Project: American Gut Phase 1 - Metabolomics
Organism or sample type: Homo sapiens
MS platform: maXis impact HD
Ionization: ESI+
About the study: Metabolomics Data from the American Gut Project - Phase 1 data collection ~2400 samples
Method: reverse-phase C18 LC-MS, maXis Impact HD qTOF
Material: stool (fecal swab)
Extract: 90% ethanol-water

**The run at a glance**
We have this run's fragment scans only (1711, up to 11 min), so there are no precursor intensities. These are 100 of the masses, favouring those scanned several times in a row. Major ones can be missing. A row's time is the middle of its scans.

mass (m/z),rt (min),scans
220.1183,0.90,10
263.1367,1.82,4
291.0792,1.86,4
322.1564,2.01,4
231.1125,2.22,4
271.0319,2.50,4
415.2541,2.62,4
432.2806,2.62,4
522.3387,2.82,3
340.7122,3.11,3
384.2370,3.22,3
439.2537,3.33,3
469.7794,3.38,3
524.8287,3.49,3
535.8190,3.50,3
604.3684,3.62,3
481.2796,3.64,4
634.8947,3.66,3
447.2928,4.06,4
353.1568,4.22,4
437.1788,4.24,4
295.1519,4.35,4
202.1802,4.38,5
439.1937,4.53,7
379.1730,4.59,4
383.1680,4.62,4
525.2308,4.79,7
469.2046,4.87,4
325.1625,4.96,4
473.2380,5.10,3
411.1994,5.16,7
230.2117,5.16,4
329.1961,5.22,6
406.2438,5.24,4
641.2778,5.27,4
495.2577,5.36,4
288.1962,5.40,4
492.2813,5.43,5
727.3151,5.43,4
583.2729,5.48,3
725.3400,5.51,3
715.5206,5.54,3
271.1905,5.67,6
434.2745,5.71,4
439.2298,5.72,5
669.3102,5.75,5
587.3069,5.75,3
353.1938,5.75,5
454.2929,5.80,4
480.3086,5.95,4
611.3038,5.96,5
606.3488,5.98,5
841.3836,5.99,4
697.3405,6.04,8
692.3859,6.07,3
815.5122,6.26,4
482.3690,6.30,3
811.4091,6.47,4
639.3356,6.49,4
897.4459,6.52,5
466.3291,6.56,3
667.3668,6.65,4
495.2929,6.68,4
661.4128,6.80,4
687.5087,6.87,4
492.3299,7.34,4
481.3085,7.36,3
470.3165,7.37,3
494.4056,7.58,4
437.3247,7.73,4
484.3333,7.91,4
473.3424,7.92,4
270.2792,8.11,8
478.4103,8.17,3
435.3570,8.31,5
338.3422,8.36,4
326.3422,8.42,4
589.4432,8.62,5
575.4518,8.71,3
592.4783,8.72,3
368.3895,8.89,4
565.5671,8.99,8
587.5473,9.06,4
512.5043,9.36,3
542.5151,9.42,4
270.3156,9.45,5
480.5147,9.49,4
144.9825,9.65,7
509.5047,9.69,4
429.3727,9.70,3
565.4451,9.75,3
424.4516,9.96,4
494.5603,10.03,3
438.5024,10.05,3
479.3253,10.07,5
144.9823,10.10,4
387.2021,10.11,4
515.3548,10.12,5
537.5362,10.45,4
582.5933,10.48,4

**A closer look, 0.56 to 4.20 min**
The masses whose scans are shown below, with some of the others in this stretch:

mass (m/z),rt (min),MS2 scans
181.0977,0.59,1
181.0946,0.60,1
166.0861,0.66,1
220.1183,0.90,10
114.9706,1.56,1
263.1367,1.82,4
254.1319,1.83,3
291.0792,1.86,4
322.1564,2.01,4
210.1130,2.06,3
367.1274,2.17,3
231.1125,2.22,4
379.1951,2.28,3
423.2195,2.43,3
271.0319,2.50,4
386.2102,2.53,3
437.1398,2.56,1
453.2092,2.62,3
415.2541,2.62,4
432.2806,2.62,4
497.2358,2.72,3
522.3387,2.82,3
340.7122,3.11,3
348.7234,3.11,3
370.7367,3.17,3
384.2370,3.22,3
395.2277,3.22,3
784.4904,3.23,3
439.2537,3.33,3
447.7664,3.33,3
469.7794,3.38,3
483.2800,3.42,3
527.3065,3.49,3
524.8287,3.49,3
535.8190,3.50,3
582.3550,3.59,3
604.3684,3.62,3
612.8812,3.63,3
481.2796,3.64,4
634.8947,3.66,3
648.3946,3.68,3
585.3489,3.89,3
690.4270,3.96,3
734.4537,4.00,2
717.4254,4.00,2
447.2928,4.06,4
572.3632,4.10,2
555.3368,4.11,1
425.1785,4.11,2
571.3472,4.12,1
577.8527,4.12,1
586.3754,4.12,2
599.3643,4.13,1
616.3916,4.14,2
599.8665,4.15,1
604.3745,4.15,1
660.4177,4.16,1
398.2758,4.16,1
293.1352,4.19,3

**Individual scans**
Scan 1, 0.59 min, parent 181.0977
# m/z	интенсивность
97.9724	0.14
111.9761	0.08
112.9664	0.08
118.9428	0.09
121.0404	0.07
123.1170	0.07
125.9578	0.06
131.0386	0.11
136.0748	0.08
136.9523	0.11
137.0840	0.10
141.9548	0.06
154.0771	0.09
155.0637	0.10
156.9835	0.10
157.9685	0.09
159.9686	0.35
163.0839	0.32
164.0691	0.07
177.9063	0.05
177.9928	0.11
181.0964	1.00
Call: Best ion formula, uncertain: C9H13N2O2+. This scan alone may not settle the call.

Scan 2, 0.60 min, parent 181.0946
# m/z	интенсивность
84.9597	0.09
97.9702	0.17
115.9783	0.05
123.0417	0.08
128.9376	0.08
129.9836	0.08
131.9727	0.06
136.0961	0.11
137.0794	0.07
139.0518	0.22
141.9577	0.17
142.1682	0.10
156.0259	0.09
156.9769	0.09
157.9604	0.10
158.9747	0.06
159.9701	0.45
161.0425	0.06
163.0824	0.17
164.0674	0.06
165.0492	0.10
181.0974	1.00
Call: Mass differences fit NH3 to 164.0674. By mass alone: 136.0961 C5H14NO3+.

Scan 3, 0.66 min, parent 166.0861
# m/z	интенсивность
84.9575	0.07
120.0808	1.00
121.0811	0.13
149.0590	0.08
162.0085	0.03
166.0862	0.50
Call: C9H11NO2, seen as [M+H]+. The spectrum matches Phenylalanine, NC(Cc1ccccc1)C(=O)O (MSI level 2). Regioisomers cannot be ruled out by MS2. (Organic acids and derivatives > Carboxylic acids and derivatives).
Peaks: 166.0862: C9H12NO2+ (precursor) | 149.0590: C9H9O2+ | 120.0808: C8H10N+

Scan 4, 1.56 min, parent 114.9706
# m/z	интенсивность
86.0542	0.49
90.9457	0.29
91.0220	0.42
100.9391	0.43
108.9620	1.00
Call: Reads as inorganic or metal-containing ion.

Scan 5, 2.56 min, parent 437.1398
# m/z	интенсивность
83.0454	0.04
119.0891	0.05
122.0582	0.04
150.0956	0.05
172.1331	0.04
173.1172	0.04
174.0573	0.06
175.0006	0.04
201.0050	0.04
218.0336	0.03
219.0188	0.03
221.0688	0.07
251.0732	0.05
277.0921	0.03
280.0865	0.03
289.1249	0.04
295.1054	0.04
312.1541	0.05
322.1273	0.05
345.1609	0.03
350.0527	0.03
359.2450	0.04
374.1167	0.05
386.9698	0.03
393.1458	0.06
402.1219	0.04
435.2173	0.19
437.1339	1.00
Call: By mass alone: 173.1172 C9H17O3+.

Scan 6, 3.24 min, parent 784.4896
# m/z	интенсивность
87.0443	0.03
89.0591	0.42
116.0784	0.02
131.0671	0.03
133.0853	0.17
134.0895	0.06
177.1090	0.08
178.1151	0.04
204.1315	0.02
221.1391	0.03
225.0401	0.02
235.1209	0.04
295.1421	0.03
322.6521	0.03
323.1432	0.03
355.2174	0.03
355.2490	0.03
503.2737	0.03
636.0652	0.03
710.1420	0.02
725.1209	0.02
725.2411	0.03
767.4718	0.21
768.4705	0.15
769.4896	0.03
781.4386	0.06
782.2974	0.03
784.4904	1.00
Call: C34H70O18, seen as [M+NH4]+; assigned to HO-PEG17-OH, OCCOCCOCCOCCOCCOCCOCCOCCOCCOCCOCCOCCOCCOCCOCCOCCOCCO. Likely class: Organooxygen compounds.
Peaks: 784.4904: C34H74NO18+ (precursor) | 355.2490: C20H35O5+ | 323.1432: C24H19O+ | 225.0401: C10H9O6+ | 221.1391: C10H21O5+ from *CCOCCOCCOCCOCCO | 89.0591: C4H9O2+ from *CCOCCO | 87.0443: C4H7O2+
Ranked candidates for C34H70O18 [M+NH4]+: HO-PEG17-OH, OCCOCCOCCOCCOCCOCCOCCOCCOCCOCCOCCOCCOCCOCCOCCOCCOCCO 0.99 | none of these 0.01

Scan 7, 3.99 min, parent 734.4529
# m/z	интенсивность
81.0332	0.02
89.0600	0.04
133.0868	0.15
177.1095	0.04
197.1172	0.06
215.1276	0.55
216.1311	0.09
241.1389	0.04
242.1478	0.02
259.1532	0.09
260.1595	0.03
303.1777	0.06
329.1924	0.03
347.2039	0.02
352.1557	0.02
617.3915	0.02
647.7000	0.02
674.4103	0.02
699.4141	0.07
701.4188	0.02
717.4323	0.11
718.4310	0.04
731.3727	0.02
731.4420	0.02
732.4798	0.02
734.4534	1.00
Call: C33H68NO16+; most likely C33H64O16 as [M+NH4]+. No structure assigned.
Peaks: 734.4534: C33H68NO16+ (precursor) | 699.4141: C33H63O15+ | 259.1532: C13H23O5+ | 215.1276: C11H19O4+ | 197.1172: C11H17O3+ | 89.0600: C4H9O2+
Ranked candidates for C33H64O16 [M+NH4]+: O=C(O)CCCCCCCC(=O)OCCOCCOCCOCCOCCOCCOCCOCCOCCOCCOCCOCCO (in silico) 0.19 | none of these 0.81

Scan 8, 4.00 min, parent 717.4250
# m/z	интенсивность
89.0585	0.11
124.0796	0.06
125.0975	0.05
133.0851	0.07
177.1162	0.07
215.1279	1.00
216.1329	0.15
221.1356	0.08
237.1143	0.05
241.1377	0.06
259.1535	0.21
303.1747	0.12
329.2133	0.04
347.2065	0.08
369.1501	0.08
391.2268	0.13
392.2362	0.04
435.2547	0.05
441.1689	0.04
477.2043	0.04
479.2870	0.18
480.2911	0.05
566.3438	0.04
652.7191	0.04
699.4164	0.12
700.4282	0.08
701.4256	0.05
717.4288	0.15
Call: Comes out with scan 7, and the two masses fit one molecule, C33H64O16, as [M+NH4]+ there and [M+H]+ here. The ion is then C33H65O16+.
Peaks: 717.4288: C33H65O16+ (precursor) | 699.4164: C33H63O15+ | 479.2870: C23H43O10+ | 391.2268: C26H31O3+ | 369.1501: C25H21O3+ | 347.2065: C17H31O7+ | 303.1747: C22H23O+ | 259.1535: C13H23O5+ | 215.1279: C11H19O4+
Ranked candidates for C33H64O16 [M+H]+: O=C(O)CCCCCCCC(=O)OCCOCCOCCOCCOCCOCCOCCOCCOCCOCCOCCOCCO (in silico) 0.21 | none of these 0.79

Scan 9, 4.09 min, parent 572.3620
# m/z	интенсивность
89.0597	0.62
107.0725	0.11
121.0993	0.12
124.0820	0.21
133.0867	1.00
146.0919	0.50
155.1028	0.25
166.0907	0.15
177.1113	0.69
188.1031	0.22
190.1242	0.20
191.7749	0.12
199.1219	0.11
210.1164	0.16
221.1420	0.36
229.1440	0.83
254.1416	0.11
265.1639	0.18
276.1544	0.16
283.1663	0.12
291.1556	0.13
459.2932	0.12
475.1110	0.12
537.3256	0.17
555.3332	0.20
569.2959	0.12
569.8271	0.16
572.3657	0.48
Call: Ion formula C26H54NO12+; adduct and structure open.
Peaks: 572.3657: C26H54NO12+ (precursor) | 555.3332: C26H51O12+ | 537.3256: C26H49O11+ | 459.2932: C24H43O8+ | 265.1639: C12H25O6+ | 229.1440: C12H21O4+ | 221.1420: C13H19NO2+• | 89.0597: C4H9O2+

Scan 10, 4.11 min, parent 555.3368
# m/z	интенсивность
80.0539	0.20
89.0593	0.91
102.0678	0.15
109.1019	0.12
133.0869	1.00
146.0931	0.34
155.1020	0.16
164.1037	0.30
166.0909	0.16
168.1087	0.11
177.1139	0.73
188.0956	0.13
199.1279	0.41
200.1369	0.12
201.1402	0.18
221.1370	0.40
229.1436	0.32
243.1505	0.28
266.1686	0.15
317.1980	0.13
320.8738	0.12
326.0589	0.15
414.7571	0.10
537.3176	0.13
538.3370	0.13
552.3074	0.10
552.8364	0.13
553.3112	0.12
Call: Best ion formula, uncertain: C26H51O12+. This ion alone may not settle the call.

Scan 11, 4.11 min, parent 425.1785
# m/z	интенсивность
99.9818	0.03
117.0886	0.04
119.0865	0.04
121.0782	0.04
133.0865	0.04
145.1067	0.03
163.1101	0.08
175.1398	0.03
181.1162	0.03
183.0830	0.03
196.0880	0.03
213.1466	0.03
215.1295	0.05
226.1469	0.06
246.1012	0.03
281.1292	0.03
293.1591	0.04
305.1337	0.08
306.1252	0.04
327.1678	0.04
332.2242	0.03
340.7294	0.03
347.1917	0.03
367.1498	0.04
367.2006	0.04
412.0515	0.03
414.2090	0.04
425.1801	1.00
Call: Best ion formula, uncertain: C19H30NaO9+. This scan alone may not settle the call.

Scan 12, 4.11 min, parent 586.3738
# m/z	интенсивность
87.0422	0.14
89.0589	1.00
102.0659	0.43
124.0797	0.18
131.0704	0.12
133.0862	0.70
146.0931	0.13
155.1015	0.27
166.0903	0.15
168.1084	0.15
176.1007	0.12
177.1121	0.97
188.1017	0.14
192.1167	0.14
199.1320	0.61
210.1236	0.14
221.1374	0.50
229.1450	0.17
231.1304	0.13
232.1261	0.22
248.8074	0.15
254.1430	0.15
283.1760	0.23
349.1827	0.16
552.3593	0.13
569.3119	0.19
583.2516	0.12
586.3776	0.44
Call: By mass alone: 131.0704 C6H11O3+, 89.0589 C4H9O2+.

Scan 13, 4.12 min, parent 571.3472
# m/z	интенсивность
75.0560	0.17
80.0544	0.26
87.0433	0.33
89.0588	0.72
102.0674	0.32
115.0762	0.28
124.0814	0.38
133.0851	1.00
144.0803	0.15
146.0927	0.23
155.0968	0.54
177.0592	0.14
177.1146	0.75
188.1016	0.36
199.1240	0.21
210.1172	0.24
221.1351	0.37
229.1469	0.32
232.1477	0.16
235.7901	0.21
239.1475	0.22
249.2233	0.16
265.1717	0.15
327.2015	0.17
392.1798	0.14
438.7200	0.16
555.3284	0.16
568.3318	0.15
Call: Best ion formula, uncertain: C30H51O10+. This scan alone may not settle the call. Much of the strong signal is not assigned to this ion.

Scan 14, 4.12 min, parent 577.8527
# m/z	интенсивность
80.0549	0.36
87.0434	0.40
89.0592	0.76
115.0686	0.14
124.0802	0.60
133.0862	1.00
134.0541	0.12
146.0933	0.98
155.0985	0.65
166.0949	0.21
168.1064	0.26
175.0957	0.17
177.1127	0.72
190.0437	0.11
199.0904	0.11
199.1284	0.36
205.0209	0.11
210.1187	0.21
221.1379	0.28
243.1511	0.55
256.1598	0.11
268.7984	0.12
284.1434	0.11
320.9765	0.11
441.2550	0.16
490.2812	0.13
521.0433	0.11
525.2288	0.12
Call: By mass alone: 89.0592 C4H9O2+, 87.0434 C4H7O2+.

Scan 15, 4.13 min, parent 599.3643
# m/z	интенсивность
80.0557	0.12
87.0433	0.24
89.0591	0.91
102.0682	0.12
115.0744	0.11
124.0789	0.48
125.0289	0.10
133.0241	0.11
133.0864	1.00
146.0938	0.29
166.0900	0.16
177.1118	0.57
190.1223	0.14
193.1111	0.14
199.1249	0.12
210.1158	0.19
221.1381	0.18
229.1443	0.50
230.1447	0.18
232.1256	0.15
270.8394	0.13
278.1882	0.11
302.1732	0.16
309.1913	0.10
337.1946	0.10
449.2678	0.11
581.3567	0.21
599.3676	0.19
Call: Ion formula C28H55O13+; adduct and structure open.
Peaks: 599.3676: C28H55O13+ (precursor) | 309.1913: C14H29O7+ | 278.1882: C17H26O3+• | 232.1256: C18H16+• | 229.1443: C12H21O4+ | 221.1381: C10H21O5+ | 115.0744: C6H11O2+ | 89.0591: C4H9O2+ | 87.0433: C4H7O2+

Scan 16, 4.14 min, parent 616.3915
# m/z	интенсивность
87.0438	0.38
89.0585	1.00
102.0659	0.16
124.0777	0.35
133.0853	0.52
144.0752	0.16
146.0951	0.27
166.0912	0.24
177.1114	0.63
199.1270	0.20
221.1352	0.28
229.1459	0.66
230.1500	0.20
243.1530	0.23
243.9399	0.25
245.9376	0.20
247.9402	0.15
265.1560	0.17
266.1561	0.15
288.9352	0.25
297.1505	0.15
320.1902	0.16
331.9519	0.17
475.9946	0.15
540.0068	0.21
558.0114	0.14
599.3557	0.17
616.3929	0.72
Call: Ion formula C28H58NO13+; adduct and structure open. This scan alone may not settle the call.

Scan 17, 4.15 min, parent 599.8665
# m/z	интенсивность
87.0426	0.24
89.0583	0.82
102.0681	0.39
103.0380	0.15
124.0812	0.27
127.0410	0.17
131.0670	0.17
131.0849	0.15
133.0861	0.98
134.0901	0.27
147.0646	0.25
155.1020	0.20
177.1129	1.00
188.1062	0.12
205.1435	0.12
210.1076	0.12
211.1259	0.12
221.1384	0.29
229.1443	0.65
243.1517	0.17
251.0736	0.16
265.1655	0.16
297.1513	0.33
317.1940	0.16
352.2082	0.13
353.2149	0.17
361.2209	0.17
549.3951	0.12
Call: By mass alone: 131.0849 C10H11+, 103.0380 C4H7O3+.

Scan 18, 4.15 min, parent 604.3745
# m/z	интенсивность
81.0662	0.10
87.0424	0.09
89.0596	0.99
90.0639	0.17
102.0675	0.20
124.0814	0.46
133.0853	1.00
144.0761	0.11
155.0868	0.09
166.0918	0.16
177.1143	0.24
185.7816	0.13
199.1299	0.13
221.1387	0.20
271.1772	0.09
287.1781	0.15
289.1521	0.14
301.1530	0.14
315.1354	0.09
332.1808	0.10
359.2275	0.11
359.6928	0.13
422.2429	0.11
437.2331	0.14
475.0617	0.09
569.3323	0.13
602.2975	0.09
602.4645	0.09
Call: By mass alone: 144.0761 C5H10N3O2+, 89.0596 C4H9O2+.

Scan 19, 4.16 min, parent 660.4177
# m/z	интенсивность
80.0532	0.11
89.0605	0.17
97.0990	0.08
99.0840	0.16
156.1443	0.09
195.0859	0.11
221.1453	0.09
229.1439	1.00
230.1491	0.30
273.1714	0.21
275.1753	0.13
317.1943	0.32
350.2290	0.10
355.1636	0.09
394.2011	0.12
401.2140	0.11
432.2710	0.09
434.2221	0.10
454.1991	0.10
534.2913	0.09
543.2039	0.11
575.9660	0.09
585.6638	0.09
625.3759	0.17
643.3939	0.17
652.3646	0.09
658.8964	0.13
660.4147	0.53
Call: Ion formula C30H62NO14+; adduct and structure open. This scan alone may not settle the call.
Peaks: 660.4147: C30H62NO14+ (precursor) | 625.3759: C30H57O13+ | 434.2221: C16H36NO12+ | 317.1943: C16H29O6+ | 273.1714: C17H23NO2+• | 229.1439: C12H21O4+ | 195.0859: C7H15O6+ | 89.0605: C4H9O2+

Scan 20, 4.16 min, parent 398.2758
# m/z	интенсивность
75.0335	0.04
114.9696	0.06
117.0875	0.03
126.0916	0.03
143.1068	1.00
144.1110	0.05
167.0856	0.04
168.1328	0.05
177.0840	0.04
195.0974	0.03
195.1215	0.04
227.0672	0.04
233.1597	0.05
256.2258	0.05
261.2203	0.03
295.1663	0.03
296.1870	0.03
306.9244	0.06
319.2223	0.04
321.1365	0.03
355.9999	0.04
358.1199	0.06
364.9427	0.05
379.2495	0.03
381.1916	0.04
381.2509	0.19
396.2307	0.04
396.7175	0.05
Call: Best ion formula, uncertain: C18H40NO8+. This scan alone may not settle the call.
Peaks: 256.2258: C15H30NO2+ | 143.1068: C8H15O2+
Ranked candidates for C18H36O8 [M+NH4]+: CC(=O)CCCCOCCOCCOCCOCCOCCOCCO 0.07 | CCCCCC(=O)OCCOCCOCCOCCOCCOCCO 0.03 | none of these 0.90

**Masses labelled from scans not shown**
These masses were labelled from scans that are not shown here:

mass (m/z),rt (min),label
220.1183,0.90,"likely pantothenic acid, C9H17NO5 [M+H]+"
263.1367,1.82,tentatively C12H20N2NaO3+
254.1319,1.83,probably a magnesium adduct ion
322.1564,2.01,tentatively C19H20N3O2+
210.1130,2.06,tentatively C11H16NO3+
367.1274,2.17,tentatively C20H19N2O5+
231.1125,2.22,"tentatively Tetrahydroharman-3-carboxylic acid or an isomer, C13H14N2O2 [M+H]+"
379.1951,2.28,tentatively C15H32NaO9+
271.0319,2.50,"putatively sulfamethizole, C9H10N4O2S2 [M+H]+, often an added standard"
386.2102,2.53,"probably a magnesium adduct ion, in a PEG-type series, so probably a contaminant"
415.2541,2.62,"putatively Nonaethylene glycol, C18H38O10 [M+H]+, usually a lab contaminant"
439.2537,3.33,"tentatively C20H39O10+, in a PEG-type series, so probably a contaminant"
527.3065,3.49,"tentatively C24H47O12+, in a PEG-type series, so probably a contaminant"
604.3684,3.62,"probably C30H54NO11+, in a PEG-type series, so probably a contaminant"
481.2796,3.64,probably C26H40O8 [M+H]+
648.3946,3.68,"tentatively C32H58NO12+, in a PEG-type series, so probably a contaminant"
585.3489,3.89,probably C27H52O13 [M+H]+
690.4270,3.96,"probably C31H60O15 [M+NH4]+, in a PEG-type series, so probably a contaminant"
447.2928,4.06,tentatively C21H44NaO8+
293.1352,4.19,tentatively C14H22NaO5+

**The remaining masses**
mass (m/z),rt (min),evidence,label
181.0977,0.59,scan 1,tentatively C9H13N2O2+
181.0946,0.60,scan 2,no label
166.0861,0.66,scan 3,"putatively Phenylalanine, C9H11NO2 [M+H]+"
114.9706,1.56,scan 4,probably an inorganic or metal-containing ion
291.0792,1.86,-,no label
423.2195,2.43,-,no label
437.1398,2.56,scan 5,no label
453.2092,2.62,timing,"probably [M+K]+ of the molecule that gives 415.2541 (putatively Nonaethylene glycol), usually a lab contaminant"
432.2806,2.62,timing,"probably [M+NH4]+ of the molecule that gives 415.2541 (putatively Nonaethylene glycol), usually a lab contaminant"
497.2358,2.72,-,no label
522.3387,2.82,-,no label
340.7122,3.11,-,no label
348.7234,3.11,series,"likely an ethoxylated polymer, in a series with steps of C2H4O"
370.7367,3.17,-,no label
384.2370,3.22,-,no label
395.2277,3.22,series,"likely an ethoxylated polymer, in a series with steps of C2H4O"
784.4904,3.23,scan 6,"HO-PEG17-OH, C34H70O18 [M+NH4]+, usually a lab contaminant"
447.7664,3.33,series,"likely an ethoxylated polymer, in a series with steps of C2H4O"
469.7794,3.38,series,"likely an ethoxylated polymer, in a series with steps of C2H4O"
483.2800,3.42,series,"likely an ethoxylated polymer, in a series with steps of C2H4O"
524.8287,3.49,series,"likely an ethoxylated polymer, in a series with steps of C2H4O"
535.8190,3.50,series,"likely an ethoxylated polymer, in a series with steps of C2H4O"
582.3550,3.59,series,"likely an ethoxylated polymer, in a series with steps of C2H4O"
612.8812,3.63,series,"likely an ethoxylated polymer, in a series with steps of C2H4O"
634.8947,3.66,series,"likely an ethoxylated polymer, in a series with steps of C2H4O"
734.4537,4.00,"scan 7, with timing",probably [M+NH4]+ of the molecule that gives 717.4254 (C33H64O16)
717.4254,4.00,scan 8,probably C33H64O16 [M+H]+
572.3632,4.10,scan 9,C26H54NO12+
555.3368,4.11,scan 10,tentatively C26H51O12+
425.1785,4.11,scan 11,tentatively C19H30NaO9+
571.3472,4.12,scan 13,tentatively C30H51O10+ (the spectrum may be mixed)
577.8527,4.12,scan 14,no label
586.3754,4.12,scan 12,no label
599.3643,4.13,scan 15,C28H55O13+
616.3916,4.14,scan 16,probably C28H58NO13+
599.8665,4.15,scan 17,no label
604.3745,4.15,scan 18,no label
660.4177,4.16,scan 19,probably C30H62NO14+
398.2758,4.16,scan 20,"tentatively C18H40NO8+, in a PEG-type series, so probably a contaminant"

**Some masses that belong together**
- At 2.62 min, 3 masses probably come from one molecule, putatively Nonaethylene glycol (C18H38O10), usually a lab contaminant: 415.2541 [M+H]+, 432.2806 [M+NH4]+ and 453.2092 [M+K]+.
- At 4.00 min, 2 masses probably come from one molecule, C33H64O16: 717.4254 [M+H]+ and 734.4537 [M+NH4]+.